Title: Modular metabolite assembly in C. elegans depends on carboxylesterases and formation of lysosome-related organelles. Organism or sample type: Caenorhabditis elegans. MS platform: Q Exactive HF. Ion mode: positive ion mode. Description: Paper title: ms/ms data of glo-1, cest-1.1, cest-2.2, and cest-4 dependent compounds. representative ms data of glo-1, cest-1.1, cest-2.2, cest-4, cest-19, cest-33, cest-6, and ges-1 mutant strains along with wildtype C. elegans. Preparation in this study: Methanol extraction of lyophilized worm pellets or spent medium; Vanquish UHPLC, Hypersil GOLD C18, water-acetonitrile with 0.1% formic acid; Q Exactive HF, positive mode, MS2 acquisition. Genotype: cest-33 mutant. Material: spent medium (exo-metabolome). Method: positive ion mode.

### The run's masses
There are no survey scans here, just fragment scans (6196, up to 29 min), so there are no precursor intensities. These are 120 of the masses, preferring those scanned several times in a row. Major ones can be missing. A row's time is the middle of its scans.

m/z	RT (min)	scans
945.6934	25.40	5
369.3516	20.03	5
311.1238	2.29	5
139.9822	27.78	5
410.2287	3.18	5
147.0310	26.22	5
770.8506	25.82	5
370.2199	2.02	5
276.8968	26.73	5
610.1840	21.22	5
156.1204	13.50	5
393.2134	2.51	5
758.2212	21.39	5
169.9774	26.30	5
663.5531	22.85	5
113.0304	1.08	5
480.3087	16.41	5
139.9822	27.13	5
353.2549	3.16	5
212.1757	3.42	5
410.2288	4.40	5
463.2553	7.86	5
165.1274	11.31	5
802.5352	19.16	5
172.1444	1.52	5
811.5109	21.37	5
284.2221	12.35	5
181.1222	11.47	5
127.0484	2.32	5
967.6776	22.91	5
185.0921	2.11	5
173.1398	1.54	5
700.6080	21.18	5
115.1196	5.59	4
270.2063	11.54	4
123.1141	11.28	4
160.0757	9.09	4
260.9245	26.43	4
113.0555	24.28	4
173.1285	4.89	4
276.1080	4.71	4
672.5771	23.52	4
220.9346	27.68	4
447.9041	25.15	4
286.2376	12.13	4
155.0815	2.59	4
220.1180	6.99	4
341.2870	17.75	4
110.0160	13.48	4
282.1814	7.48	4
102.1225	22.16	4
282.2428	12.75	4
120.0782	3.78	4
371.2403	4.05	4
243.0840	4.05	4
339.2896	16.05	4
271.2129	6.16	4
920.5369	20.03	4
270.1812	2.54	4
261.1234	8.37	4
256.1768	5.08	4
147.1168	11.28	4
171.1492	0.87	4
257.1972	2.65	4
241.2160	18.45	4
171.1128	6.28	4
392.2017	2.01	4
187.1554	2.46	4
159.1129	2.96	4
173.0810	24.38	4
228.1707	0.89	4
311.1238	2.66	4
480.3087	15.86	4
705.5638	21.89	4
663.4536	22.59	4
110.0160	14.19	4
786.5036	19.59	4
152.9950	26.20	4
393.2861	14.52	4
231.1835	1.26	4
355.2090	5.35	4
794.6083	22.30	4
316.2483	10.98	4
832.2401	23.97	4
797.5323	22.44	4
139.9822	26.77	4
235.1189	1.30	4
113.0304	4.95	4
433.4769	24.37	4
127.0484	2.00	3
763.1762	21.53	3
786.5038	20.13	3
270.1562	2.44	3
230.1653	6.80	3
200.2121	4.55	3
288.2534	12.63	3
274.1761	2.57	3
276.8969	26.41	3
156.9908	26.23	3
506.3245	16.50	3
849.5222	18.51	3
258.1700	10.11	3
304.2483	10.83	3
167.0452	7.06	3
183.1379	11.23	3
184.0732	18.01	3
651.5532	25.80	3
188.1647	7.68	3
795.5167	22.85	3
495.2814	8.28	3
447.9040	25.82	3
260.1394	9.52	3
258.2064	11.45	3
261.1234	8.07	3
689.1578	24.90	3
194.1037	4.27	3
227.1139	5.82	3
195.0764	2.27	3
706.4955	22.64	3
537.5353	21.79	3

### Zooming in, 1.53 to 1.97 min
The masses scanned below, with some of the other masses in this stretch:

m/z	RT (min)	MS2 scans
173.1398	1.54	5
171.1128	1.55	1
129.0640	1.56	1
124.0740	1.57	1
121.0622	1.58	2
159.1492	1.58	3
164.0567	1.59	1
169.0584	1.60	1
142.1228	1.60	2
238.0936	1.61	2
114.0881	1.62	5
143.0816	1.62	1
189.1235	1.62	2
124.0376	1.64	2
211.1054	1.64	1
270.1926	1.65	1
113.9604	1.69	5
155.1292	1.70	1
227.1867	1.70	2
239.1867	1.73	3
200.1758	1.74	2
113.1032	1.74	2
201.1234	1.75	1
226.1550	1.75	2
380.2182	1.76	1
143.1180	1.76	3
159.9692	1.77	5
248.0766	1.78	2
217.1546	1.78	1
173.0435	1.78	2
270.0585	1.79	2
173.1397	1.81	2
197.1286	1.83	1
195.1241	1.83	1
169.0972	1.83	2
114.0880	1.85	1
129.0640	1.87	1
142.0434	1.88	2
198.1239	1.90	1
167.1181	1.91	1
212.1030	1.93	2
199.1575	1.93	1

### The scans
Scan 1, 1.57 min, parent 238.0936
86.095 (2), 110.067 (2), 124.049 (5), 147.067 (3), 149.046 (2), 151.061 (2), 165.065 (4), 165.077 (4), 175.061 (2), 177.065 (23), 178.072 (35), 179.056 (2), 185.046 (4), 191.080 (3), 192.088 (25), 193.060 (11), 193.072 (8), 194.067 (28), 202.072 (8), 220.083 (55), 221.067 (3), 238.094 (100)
Tentatively Biopterin, CC(O)C(O)c1cnc2[nH]c(=N)nc(O)c2n1 (C9H11N5O3, [M+H]+). Class: Pteridines and derivatives.
Peak assignments: m/z 238.094 C9H12N5O3+ (precursor) | m/z 221.067 C9H9N4O3+ (loss of NH3) | m/z 220.083 C9H10N5O2+ (loss of H2O) | m/z 202.072 C9H8N5O+ (loss of 2 H2O) | m/z 194.067 C7H8N5O2+ (loss of C2H4O) | m/z 193.072 C8H9N4O2+ (loss of CH3NO) | m/z 192.088 C8H10N5O+ (loss of CH2O2) | m/z 185.046 C9H5N4O+ (loss of 2 H2O + NH3) | m/z 178.072 C7H8N5O+ (loss of C2H4O2) | m/z 165.077 C7H9N4O+ (loss of C2H3NO2) | m/z 165.065 C8H9N2O2+ (loss of CH3N3O) | m/z 149.046 C6H5N4O+ (loss of C3H7NO2) | m/z 147.067 C7H7N4+ (loss of C2H5NO3)
Chance of each structure for C9H11N5O3 [M+H]+: 0.62 Biopterin, CC(O)C(O)c1cnc2[nH]c(=N)nc(O)c2n1 | 0.15 7-[(1R,2S)-1,2-dihydroxypropyl]-2-imino-4aH-pteridin-4-one, CC(O)C(O)C1=NC2=NC(=N)NC(=O)C2N=C1 | 0.23 not listed

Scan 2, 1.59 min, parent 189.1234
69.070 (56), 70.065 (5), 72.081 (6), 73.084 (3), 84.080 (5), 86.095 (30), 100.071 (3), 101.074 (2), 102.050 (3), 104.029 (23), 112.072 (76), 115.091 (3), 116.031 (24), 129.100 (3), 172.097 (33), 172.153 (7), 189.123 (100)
The ion is C8H17N2O3+.

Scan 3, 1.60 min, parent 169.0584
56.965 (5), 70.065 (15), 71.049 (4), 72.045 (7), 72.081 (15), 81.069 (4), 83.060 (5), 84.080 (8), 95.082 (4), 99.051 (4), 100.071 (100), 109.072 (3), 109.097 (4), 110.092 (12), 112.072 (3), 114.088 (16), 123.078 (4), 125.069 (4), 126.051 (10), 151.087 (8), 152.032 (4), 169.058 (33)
Ion formula probably C5H10N2NaO3+. The call may need more than this one scan. Much of the strong signal is not assigned to this ion.

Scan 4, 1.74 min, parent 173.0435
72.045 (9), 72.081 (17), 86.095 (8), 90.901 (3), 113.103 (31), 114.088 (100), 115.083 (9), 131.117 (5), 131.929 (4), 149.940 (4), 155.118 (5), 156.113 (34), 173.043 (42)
No annotation.

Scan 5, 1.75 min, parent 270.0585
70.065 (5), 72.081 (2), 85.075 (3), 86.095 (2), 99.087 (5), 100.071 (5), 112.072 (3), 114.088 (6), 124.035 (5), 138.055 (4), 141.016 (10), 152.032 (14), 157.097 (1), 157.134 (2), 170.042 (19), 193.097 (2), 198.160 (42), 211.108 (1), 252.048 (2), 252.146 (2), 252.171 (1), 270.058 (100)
The ion is C9H13NNaO7+.

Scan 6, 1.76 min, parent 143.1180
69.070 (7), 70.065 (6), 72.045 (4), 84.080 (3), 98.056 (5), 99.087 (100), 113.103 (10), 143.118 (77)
Ion formula probably C7H15N2O+. Much of the strong signal is not assigned to this ion.

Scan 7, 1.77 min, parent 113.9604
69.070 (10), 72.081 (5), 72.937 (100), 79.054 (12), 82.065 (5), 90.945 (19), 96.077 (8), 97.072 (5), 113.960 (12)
Unknown.

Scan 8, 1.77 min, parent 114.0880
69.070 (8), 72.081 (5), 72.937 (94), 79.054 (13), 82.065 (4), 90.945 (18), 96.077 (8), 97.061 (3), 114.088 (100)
Not annotated.

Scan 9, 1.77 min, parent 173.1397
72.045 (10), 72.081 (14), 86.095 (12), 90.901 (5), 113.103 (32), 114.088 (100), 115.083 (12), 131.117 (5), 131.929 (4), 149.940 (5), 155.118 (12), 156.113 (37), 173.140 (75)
Ion formula probably C7H17N4O+. The call may need more than this one scan.

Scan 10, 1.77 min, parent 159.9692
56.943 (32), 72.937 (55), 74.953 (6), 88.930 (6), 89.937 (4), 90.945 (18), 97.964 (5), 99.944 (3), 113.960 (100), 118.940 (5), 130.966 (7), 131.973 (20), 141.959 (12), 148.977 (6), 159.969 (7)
Reads as inorganic or metal-containing ion.

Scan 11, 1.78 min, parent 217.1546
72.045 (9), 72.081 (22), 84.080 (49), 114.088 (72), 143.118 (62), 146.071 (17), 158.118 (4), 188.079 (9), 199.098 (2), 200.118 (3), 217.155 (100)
Ion formula probably C10H21N2O3+. The call may need more than this one scan.
Peak assignments: m/z 217.155 C10H21N2O3+ (precursor) | m/z 158.118 C8H16NO2+ (loss of C2H5NO) | m/z 143.118 C7H15N2O+ (loss of C3H6O2) | m/z 84.080 C5H10N+ | m/z 72.081 C4H10N+ | m/z 72.045 C3H6NO+
Chance of each structure for C10H20N2O3 [M+H]+: 0.18 Valylvaline, CC(C)C(N)C(=O)NC(C(=O)O)C(C)C | 0.82 not listed

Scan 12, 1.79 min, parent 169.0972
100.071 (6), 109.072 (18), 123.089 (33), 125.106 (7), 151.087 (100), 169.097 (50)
C8H13N2O2+; most likely C8H12N2O2 as [M+H]+. No structure assigned. A better scan would help confirm this.
Peak assignments: m/z 169.097 C8H13N2O2+ (precursor) | m/z 151.087 C8H11N2O+ (loss of H2O)

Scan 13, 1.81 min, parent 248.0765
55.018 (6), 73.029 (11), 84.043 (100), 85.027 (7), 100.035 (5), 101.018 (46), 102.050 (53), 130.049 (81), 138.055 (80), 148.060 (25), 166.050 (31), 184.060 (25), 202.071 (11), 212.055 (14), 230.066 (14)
Tentatively N(2)-Succinylglutamate, O=C(O)CCC(=O)NC(CCC(=O)O)C(=O)O (C9H13NO7, [M+H]+). Class: Carboxylic acids and derivatives.
Peak assignments: m/z 230.066 C9H12NO6+ (loss of H2O) | m/z 212.055 C9H10NO5+ (loss of 2 H2O) | m/z 202.071 C8H12NO5+ (loss of CH2O2) | m/z 184.060 C8H10NO4+ (loss of CH2O2 + H2O) | m/z 166.050 C8H8NO3+ | m/z 148.060 C5H10NO4+ | m/z 138.055 C7H8NO2+ | m/z 130.049 C5H8NO3+ | m/z 85.027 C4H5O2+ | m/z 84.043 C4H6NO+ | m/z 73.029 C3H5O2+ | m/z 55.018 C3H3O+
Chance of each structure for C9H13NO7 [M+H]+: 0.64 N(2)-Succinylglutamate, O=C(O)CCC(=O)NC(CCC(=O)O)C(=O)O | 0.36 not listed

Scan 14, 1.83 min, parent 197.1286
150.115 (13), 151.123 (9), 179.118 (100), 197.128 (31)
C10H17N2O2+; most likely C10H16N2O2 as [M+H]+. No structure assigned.
Peak assignments: m/z 197.128 C10H17N2O2+ (precursor) | m/z 179.118 C10H15N2O+ (loss of H2O) | m/z 151.123 C9H15N2+ (loss of CH2O2) | m/z 150.115 C9H14N2+•
Chance of each structure for C10H16N2O2 [M+H]+: 0.06 7-(1H-imidazol-5-yl)heptanoic acid, O=C(O)CCCCCCc1cnc[nH]1 | 0.04 7-(1H-imidazol-2-yl)heptanoic acid, O=C(O)CCCCCCc1ncc[nH]1 | 0.90 not listed

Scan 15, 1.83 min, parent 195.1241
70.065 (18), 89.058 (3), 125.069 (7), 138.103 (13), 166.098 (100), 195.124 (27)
C9H15N4O+; most likely C9H14N4O as [M+H]+. No structure assigned.
Peak assignments: m/z 195.124 C9H15N4O+ (precursor) | m/z 166.098 C8H12N3O+ (loss of CH3N) | m/z 138.103 C7H12N3+ (loss of C2H3NO) | m/z 70.065 C4H8N+

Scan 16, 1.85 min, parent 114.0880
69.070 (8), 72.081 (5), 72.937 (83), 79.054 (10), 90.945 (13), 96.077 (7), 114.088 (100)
No confident match or formula.

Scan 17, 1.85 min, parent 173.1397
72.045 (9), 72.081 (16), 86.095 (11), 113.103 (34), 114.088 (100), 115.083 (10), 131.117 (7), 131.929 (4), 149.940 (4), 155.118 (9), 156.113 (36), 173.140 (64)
Ion formula probably C7H17N4O+. Another ion of the same compound would help confirm this.

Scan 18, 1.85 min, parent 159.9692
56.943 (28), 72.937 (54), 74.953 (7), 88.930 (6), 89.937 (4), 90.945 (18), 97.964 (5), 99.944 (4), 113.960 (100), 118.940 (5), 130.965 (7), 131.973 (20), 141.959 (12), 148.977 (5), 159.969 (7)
Reads as inorganic or metal-containing ion.

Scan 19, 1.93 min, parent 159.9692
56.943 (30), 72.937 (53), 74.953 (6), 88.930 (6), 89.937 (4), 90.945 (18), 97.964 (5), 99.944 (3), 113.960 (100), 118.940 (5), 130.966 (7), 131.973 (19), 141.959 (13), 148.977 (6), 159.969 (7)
Reads as inorganic or metal-containing ion.

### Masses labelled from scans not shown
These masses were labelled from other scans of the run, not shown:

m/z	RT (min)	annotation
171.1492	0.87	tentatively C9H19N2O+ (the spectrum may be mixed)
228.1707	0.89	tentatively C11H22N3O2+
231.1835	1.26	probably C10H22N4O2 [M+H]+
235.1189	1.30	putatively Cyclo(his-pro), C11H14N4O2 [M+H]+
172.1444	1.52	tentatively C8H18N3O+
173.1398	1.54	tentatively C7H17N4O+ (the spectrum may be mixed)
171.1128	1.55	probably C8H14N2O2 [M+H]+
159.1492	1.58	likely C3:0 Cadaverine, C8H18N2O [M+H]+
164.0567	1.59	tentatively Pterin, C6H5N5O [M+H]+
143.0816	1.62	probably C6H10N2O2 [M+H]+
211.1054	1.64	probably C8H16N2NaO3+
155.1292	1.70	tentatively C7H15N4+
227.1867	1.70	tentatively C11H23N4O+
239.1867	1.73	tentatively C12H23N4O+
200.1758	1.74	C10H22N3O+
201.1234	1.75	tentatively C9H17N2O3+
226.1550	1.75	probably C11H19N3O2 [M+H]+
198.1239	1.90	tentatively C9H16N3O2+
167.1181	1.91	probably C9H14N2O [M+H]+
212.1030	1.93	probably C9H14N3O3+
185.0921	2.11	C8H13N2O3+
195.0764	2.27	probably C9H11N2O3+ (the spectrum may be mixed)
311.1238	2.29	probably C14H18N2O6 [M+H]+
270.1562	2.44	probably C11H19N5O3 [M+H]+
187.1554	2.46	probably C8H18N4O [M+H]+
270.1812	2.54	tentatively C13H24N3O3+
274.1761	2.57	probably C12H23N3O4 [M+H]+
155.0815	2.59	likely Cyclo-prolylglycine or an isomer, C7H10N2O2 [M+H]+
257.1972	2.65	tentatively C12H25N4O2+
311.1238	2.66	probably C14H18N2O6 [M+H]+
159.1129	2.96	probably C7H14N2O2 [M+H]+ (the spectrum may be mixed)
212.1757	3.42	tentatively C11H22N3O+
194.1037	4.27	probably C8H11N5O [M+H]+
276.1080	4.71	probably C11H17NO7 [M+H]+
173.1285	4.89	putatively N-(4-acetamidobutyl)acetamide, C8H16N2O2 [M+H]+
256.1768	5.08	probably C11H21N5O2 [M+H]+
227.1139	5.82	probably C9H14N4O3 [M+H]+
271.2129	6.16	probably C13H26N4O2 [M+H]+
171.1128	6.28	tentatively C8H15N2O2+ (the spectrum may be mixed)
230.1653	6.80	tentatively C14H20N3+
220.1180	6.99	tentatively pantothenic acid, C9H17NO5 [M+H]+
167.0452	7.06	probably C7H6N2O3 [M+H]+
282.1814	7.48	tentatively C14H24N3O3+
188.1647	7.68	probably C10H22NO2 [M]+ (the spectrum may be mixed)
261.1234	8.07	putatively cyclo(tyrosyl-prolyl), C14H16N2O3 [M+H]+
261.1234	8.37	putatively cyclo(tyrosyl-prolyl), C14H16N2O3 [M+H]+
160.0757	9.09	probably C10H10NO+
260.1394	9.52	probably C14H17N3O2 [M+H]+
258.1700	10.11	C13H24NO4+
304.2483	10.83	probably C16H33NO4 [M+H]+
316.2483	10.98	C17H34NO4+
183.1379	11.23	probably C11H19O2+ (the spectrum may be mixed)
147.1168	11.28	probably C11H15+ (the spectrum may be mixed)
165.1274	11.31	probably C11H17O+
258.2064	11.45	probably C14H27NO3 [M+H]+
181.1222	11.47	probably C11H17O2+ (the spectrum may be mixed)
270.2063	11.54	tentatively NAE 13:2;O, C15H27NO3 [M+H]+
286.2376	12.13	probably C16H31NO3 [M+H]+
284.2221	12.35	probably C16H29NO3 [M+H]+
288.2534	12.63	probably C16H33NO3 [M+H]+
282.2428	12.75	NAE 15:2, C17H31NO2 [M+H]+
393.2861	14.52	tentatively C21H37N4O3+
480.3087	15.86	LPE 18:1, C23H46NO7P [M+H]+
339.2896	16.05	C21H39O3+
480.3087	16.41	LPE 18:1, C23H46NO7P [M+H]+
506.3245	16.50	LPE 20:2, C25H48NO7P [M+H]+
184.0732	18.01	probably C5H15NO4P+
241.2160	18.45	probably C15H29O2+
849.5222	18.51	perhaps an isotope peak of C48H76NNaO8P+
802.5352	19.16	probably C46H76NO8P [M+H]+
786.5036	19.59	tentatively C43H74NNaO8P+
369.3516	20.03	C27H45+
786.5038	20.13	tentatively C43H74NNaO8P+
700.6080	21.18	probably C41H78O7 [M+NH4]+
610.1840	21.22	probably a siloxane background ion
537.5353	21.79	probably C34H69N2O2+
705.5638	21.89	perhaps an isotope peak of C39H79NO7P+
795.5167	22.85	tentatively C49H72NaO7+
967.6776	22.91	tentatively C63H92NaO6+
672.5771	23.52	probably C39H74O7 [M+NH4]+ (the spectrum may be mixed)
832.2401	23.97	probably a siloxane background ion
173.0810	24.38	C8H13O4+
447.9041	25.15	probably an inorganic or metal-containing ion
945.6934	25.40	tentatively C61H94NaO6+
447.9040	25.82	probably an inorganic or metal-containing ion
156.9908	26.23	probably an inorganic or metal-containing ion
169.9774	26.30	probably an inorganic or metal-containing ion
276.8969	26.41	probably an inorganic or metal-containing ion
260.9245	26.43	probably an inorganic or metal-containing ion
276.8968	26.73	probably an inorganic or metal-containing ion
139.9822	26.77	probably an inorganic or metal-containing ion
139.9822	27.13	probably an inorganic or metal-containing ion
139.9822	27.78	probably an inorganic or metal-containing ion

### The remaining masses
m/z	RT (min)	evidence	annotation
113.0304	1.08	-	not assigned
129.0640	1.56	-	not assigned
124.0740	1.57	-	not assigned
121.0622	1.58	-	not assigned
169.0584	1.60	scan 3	tentatively C5H10N2NaO3+ (the spectrum may be mixed)
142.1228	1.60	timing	probably [M+H-NH3]+ of the molecule that gives 159.1492 (likely C3:0 Cadaverine)
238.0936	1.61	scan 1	tentatively Biopterin, C9H11N5O3 [M+H]+
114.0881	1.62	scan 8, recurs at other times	not assigned (perhaps background, or a peak's tail)
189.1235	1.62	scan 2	probably C8H17N2O3+
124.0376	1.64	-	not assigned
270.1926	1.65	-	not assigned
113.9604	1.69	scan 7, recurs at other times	not assigned (perhaps background, or a peak's tail)
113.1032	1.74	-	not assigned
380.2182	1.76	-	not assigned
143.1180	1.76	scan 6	tentatively C7H15N2O+ (the spectrum may be mixed)
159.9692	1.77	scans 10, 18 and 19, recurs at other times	probably an inorganic or metal-containing ion (perhaps background, or a peak's tail)
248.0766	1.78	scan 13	tentatively N(2)-Succinylglutamate, C9H13NO7 [M+H]+
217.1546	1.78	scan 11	tentatively C10H21N2O3+
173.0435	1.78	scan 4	not assigned
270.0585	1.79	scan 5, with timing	probably [M+Na]+ of the molecule that gives 248.0766 (tentatively N(2)-Succinylglutamate)
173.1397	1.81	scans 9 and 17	tentatively C7H17N4O+
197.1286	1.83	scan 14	probably C10H16N2O2 [M+H]+
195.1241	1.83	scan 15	probably C9H14N4O [M+H]+
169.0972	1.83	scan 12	probably C8H12N2O2 [M+H]+
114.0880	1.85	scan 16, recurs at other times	not assigned (perhaps background, or a peak's tail)
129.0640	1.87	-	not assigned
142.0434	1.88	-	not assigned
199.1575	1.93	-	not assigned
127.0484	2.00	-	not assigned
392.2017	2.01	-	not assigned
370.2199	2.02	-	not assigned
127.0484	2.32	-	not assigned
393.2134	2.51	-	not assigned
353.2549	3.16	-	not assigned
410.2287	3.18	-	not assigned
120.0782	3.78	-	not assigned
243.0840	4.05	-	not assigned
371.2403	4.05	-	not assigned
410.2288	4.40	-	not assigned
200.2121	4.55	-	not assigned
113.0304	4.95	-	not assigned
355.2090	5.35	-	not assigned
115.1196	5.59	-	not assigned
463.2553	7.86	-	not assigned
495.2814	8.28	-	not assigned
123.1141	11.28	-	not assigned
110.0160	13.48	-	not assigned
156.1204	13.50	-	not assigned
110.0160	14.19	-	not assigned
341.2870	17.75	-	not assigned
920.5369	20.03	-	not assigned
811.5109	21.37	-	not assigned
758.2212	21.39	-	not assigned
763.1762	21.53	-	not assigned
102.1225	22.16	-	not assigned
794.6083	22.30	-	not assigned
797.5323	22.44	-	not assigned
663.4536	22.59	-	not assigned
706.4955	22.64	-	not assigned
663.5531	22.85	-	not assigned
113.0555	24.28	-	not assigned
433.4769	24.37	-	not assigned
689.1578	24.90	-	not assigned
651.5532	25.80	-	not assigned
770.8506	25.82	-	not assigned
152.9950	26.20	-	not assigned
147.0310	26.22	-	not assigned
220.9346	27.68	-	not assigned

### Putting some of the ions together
- At 1.58 min, 2 masses probably come from one molecule, likely C3:0 Cadaverine (C8H18N2O): 159.1492 [M+H]+ and 142.1228 [M+H-NH3]+.
- At 1.78 min, 2 masses probably come from one molecule, tentatively N(2)-Succinylglutamate (C9H13NO7): 248.0766 [M+H]+ and 270.0585 [M+Na]+.